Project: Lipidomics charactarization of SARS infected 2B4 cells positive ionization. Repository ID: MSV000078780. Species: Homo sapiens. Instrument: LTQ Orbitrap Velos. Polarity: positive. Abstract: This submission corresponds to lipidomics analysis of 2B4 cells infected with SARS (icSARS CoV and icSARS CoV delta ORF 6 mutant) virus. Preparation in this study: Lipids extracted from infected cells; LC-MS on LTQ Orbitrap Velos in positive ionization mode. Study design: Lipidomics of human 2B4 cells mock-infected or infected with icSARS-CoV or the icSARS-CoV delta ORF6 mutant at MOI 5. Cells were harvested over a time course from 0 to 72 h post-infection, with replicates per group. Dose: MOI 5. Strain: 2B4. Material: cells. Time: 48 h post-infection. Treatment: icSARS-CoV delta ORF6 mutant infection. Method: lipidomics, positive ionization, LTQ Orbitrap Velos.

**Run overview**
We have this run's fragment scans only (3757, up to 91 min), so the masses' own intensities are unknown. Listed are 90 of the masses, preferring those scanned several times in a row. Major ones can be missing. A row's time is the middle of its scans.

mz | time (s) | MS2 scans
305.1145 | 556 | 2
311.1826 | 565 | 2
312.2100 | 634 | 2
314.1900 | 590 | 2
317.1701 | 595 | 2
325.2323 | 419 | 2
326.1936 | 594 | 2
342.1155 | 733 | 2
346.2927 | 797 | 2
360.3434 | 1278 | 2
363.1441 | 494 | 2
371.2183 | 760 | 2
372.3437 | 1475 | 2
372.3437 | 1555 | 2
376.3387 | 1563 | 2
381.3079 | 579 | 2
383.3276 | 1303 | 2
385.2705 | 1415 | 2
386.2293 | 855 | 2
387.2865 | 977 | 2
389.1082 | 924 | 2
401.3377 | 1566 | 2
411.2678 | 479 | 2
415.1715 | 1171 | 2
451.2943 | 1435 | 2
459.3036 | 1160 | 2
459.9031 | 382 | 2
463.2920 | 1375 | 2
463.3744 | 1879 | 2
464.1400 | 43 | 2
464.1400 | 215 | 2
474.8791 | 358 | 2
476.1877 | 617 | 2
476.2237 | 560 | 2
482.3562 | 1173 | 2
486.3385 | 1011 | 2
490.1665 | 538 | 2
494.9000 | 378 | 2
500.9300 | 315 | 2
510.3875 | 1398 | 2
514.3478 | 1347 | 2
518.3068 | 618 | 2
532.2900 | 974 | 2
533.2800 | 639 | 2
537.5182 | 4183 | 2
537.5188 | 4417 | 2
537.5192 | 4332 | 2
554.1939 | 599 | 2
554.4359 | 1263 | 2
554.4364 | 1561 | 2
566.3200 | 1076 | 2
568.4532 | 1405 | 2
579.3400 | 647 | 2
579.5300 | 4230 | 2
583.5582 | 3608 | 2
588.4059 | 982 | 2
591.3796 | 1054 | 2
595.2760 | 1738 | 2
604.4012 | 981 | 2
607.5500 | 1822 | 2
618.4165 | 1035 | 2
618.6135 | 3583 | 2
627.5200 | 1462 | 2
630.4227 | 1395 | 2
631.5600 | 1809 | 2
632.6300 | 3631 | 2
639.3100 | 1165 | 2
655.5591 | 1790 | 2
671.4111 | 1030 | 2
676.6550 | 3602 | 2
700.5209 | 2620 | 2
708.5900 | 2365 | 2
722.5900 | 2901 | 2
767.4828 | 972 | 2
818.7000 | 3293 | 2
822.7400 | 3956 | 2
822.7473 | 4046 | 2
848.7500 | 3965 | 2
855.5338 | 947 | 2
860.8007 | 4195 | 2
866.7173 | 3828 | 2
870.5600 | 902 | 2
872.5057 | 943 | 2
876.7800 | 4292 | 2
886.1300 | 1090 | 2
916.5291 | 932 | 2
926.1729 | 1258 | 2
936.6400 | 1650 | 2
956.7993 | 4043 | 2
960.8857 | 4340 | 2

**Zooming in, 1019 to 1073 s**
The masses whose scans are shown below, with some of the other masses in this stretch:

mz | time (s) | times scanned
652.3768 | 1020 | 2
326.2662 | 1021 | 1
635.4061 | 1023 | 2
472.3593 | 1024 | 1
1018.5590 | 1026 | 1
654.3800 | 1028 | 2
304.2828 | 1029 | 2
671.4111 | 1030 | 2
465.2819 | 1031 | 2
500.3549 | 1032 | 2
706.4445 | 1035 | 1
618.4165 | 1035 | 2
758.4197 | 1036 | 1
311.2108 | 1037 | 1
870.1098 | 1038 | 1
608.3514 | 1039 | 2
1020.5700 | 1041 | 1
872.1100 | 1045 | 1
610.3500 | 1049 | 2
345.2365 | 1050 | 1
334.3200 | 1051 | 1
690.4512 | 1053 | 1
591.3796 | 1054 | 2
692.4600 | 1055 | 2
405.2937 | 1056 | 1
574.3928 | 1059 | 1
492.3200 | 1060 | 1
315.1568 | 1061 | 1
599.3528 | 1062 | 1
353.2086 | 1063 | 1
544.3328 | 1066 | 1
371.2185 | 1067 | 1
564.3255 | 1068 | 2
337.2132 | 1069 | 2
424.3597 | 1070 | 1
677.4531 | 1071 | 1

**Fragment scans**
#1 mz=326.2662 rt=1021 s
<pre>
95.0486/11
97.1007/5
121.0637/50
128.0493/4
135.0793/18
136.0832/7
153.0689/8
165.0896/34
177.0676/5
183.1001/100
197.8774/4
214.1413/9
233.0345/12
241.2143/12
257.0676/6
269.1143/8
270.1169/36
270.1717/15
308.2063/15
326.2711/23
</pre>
Best ion formula, uncertain: C19H36NO3+. (p = 0.57).
Fragment ions:
- 95.0486 = C6H7O+
- 97.1007 = C7H13+
- 121.0637 = C8H9O+
- 135.0793 = C9H11O+
- 165.0896 = C10H13O2+
- 183.1001 = C10H15O3+
- 214.1413 = C11H20NO3+
- 241.2143 = C15H29O2+ (C4H7NO lost)
Ranked candidates for C19H32O3 [M+NH4]+:
- 2-[2-(4-nonylphenoxy)ethoxy]ethanol, CCCCCCCCCc1ccc(OCCOCCO)cc1 0.28
- not listed 0.72

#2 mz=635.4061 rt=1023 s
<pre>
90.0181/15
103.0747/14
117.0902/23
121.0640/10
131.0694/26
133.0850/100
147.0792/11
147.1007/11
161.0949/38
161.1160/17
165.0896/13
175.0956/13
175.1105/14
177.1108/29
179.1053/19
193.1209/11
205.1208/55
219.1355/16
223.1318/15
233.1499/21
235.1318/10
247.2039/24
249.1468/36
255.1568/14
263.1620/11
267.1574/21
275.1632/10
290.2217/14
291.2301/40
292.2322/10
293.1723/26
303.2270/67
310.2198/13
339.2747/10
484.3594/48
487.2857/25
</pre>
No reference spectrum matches. No formula scored well. Fragments with one fitting formula: 161.1160 C8H17O3+, 147.1007 C7H15O3+, 133.0850 C6H13O3+, 131.0694 C6H11O3+, 121.0640 C8H9O+, 117.0902 C6H13O2+, 103.0747 C5H11O2+. Commonly read as 133.0850 (polyethylene glycol unit), though other structures fit.

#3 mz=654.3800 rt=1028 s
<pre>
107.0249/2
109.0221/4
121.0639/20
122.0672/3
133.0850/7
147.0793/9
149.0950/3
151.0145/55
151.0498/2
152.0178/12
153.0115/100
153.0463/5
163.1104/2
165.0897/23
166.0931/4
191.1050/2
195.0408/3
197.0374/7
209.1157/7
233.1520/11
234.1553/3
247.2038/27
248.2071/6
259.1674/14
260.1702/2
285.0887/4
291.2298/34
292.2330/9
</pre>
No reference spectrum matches. No formula scored well. Fragments with one fitting formula: 133.0850 C6H13O3+, 121.0639 C8H9O+.

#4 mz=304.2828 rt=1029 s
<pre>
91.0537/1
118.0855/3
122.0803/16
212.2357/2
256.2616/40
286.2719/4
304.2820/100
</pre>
[M+H]+ of C17H37NO3; a weak lead is N,N-bis(2-hydroxyethyl)tridecan-1-amine oxide, CCCCCCCCCCCCC[N+]([O-])(CCO)CCO or something close to it. (p = 0.52).
Fragment ions:
- 118.0855 = C5H12NO2+
- 122.0803 = C4H12NO3+
- 212.2357 = C14H30N+ (C3H8O3 lost)
- 256.2616 = C16H34NO+ (CH4O2 lost)
- 286.2719 = C17H36NO2+ (H2O lost)
- 304.2820 = C17H38NO3+ precursor
Ranked candidates for C17H37NO3 [M+H]+:
- N,N-bis(2-hydroxyethyl)tridecan-1-amine oxide, CCCCCCCCCCCCC[N+]([O-])(CCO)CCO 0.39
- not listed 0.61

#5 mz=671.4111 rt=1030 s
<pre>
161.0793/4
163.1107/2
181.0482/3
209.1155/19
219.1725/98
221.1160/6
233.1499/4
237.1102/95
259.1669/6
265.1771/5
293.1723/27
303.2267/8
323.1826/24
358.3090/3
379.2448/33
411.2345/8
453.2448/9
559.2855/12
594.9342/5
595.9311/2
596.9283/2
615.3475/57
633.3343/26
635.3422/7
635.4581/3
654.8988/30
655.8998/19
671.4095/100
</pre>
Best ion formula, uncertain: C39H59O9+. (p = 0.61).
Fragment ions:
- 209.1155 = C12H17O3+
- 219.1725 = C15H23O+
- 221.1160 = C13H17O3+
- 237.1102 = C13H17O4+
- 259.1669 = C17H23O2+
- 265.1771 = C16H25O3+
- 293.1723 = C17H25O4+
- 323.1826 = C18H27O5+
- 379.2448 = C22H35O5+
- 411.2345 = C22H35O7+
- 453.2448 = C24H37O8+
- 559.2855 = C31H43O9+
- 615.3475 = C35H51O9+ (C4H8 lost)
- 671.4095 = C39H59O9+ precursor
Ranked candidates for C39H58O9 [M+H]+:
- CC(C)(C)c1cc(CCC(=O)OCC(CO)(CO)COC(=O)C(=O)Cc2cc(C(C)(C)C)c(O)c(C(C)(C)C)c2)cc(C(C)(C)C)c1O (in silico) 0.13
- not listed 0.87

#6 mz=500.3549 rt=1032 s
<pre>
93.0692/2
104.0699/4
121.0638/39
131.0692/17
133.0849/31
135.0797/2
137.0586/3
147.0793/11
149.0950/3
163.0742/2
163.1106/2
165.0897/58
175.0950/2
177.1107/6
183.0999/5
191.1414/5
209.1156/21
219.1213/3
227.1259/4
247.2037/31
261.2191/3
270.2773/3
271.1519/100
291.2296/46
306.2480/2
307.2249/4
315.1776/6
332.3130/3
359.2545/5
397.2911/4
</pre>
[M+NH4]+ of C27H46O7; a weak lead is CCCCCCCCCc1ccc(OCCOCCOCCOCCOCCC(=O)OC)cc1 or something close to it. (p = 0.52).
Fragment ions:
- 121.0638 = C8H9O+
- 131.0692 = C6H11O3+
- 147.0793 = C10H11O+
- 165.0897 = C10H13O2+
- 183.0999 = C10H15O3+
- 191.1414 = C13H19O+
- 209.1156 = C12H17O3+
- 247.2037 = C17H27O+
- 271.1519 = C14H23O5+
- 291.2296 = C19H31O2+
- 315.1776 = C16H27O6+
Ranked candidates for C27H46O7 [M+NH4]+:
- CCCCCCCCCc1ccc(OCCOCCOCCOCCOCCC(=O)OC)cc1 0.41
- CCCCCCCCCc1ccc(OCCOCCOCCOCCOCCCC(=O)O)cc1 0.04
- not listed 0.55

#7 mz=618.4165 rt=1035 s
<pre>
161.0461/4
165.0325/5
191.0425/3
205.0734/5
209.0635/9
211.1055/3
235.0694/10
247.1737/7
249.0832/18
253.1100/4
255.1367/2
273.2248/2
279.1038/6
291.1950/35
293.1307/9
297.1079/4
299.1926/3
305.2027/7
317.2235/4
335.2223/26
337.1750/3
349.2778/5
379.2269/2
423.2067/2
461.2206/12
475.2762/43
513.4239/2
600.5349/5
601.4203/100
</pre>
Best ion formula, uncertain: C32H60NO10+. A better scan would help confirm this.

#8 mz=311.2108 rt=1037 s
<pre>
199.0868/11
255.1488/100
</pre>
Likely formula C18H31O2P ([M+H]+, ion C18H32O2P+). A better scan would help confirm this. (p = 0.74).
Fragment ions:
- 199.0868 = C10H16O2P+
- 255.1488 = C14H24O2P+ (C4H8 lost)
Ranked candidates for C18H31O2P [M+H]+:
- CC(C)(C)c1cc(C(C)(C)C)c(OPO)c(C(C)(C)C)c1 (in silico) 0.11
- not listed 0.89

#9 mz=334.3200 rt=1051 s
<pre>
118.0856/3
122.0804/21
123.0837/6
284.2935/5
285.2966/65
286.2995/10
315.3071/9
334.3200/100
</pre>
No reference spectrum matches. No formula scored well. Fragments with one fitting formula: 122.0804 C4H12NO3+, 118.0856 C5H12NO2+.

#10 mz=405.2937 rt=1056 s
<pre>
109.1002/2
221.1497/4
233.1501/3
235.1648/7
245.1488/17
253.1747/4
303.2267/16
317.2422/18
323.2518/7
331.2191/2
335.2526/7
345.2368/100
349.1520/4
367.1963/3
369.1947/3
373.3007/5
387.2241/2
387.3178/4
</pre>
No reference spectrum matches. Formula candidates: C23H42NaO4+, score 0.09.

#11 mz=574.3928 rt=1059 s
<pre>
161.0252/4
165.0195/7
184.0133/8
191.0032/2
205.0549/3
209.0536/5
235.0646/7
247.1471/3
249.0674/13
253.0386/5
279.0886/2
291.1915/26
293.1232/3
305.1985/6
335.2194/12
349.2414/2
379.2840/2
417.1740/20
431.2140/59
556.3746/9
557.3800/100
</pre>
Best ion formula, uncertain: C30H56NO9+. A better scan would help confirm this. Some main peaks are unassigned, so the spectrum may be mixed.

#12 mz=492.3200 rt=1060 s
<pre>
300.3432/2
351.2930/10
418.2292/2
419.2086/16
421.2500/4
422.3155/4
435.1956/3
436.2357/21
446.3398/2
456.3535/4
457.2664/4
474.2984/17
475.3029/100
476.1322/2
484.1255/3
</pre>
Best ion formula, uncertain: C28H47NO4P+. A better scan would help confirm this. Some main peaks are unassigned, so the spectrum may be mixed.

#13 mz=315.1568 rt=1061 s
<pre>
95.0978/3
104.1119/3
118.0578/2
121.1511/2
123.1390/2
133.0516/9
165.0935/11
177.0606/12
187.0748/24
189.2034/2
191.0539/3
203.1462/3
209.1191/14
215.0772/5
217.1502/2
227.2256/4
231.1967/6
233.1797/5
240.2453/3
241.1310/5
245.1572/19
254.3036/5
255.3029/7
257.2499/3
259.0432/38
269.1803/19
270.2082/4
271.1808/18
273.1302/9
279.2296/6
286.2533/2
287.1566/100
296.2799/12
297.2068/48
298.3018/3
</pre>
Best ion formula, uncertain: C19H23O4+. A better scan would help confirm this.

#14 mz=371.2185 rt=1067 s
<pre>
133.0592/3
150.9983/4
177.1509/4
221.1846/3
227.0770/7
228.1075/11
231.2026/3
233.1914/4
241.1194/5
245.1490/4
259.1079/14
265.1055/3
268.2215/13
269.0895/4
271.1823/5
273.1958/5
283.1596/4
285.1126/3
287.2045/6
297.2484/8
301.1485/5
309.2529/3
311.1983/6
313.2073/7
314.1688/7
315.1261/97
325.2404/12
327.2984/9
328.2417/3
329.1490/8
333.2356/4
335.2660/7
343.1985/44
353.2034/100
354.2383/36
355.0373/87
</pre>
Best ion formula, uncertain: C23H31O4+. Some main peaks are unassigned, so the spectrum may be mixed.

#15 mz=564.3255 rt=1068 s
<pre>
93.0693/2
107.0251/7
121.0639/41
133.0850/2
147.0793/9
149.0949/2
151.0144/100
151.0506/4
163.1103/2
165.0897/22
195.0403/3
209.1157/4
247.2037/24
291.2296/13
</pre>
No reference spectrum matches. Formula candidates: C27H51NO9P+, score 0.81. Top candidate: [M+H]+ of C27H50NO9P. Assuming C27H51NO9P+: assigned ions: 291.2296 C19H31O2+, 247.2037 C17H27O+, 209.1157 C12H17O3+, 165.0897 C10H13O2+, 151.0506 C5H12O3P+, 151.0144 C4H8O4P+, 147.0793 C10H11O+, 121.0639 C8H9O+.

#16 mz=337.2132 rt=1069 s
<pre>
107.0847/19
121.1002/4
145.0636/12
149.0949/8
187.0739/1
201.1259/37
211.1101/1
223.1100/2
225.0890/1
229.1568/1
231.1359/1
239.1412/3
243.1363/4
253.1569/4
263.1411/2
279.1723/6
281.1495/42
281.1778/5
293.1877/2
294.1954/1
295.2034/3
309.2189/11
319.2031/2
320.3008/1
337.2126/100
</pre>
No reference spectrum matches. No formula scored well. Neutral losses: CO to 309.2189. Fragments with one fitting formula: 149.0949 C10H13O+, 121.1002 C9H13+, 107.0847 C8H11+.

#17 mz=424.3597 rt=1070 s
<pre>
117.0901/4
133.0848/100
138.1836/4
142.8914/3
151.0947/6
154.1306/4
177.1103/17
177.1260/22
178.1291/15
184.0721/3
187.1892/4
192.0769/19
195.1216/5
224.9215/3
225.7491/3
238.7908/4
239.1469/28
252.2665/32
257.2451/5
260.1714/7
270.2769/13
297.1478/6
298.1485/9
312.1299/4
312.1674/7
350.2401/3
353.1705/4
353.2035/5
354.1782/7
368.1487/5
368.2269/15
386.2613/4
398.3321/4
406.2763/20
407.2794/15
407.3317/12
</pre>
[M+NH4]+ of C22H46O6; a weak lead is Laureth-5, CCCCCCCCCCCCOCCOCCOCCOCCOCCO or something close to it. (p = 0.59).
Fragment ions:
- 151.0947 = C6H15O4+
- 177.1260 = C12H17O+
- 195.1216 = C8H19O5+
- 239.1469 = C10H23O6+
- 407.3317 = C22H47O6+ (NH3 lost)

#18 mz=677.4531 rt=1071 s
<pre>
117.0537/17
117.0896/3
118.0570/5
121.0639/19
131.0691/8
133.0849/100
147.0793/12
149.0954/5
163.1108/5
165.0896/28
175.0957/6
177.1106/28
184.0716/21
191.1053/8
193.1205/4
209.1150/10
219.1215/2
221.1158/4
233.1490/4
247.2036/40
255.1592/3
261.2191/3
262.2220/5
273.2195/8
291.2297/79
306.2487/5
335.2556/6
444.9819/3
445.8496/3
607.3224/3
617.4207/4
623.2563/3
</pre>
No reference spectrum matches. Formula candidates: C34H65N2O11+, score 0.25; C37H66NaO9+, score 0.12. Fragments with one fitting formula: 163.1108 C11H15O+, 133.0849 C6H13O3+, 121.0639 C8H9O+, 117.0537 C5H9O3+. Commonly read as 133.0849 (polyethylene glycol unit), though other structures fit.

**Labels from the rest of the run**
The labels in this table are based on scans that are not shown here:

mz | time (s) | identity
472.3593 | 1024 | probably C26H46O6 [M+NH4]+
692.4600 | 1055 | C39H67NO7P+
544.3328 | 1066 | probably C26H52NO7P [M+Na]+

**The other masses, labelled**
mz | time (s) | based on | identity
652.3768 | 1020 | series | likely an ethoxylated polymer, one of a series 44.026 Da apart in neutral mass
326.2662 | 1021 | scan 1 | tentatively C19H36NO3+
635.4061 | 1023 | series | likely an ethoxylated polymer, one of a series 44.026 Da apart in neutral mass
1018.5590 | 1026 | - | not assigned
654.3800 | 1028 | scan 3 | not assigned
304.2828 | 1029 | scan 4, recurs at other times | tentatively N,N-bis(2-hydroxyethyl)tridecan-1-amine oxide or an isomer, C17H37NO3 [M+H]+, usually a lab contaminant (perhaps background, or a peak's tail)
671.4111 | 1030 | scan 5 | tentatively C39H59O9+
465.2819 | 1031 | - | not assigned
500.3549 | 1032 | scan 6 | tentatively CCCCCCCCCc1ccc(OCCOCCOCCOCCOCCC(=O)OC)cc1 or an isomer, C27H46O7 [M+NH4]+, usually a lab contaminant
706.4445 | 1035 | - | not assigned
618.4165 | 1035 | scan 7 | tentatively C32H60NO10+
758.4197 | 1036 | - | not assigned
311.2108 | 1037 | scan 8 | probably C18H31O2P [M+H]+
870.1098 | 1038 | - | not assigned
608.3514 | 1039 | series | likely an ethoxylated polymer, one of a series 44.026 Da apart in neutral mass
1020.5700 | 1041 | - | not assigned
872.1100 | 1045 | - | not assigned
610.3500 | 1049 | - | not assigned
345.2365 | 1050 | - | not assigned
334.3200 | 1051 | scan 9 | not assigned
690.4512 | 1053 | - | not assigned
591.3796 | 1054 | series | likely an ethoxylated polymer, one of a series 44.026 Da apart in neutral mass
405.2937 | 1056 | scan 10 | not assigned
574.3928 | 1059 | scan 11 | tentatively C30H56NO9+ (the spectrum may be mixed)
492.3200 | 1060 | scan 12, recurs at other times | tentatively C28H47NO4P+ (the spectrum may be mixed) (perhaps background, or a peak's tail)
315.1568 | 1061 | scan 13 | tentatively C19H23O4+
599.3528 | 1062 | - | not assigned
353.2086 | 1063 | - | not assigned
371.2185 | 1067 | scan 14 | tentatively C23H31O4+ (the spectrum may be mixed)
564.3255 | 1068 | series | likely an ethoxylated polymer, one of a series 44.026 Da apart in neutral mass
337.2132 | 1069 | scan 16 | not assigned
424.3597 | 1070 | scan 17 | tentatively Laureth-5 or an isomer, C22H46O6 [M+NH4]+, usually a lab contaminant
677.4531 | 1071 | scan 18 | not assigned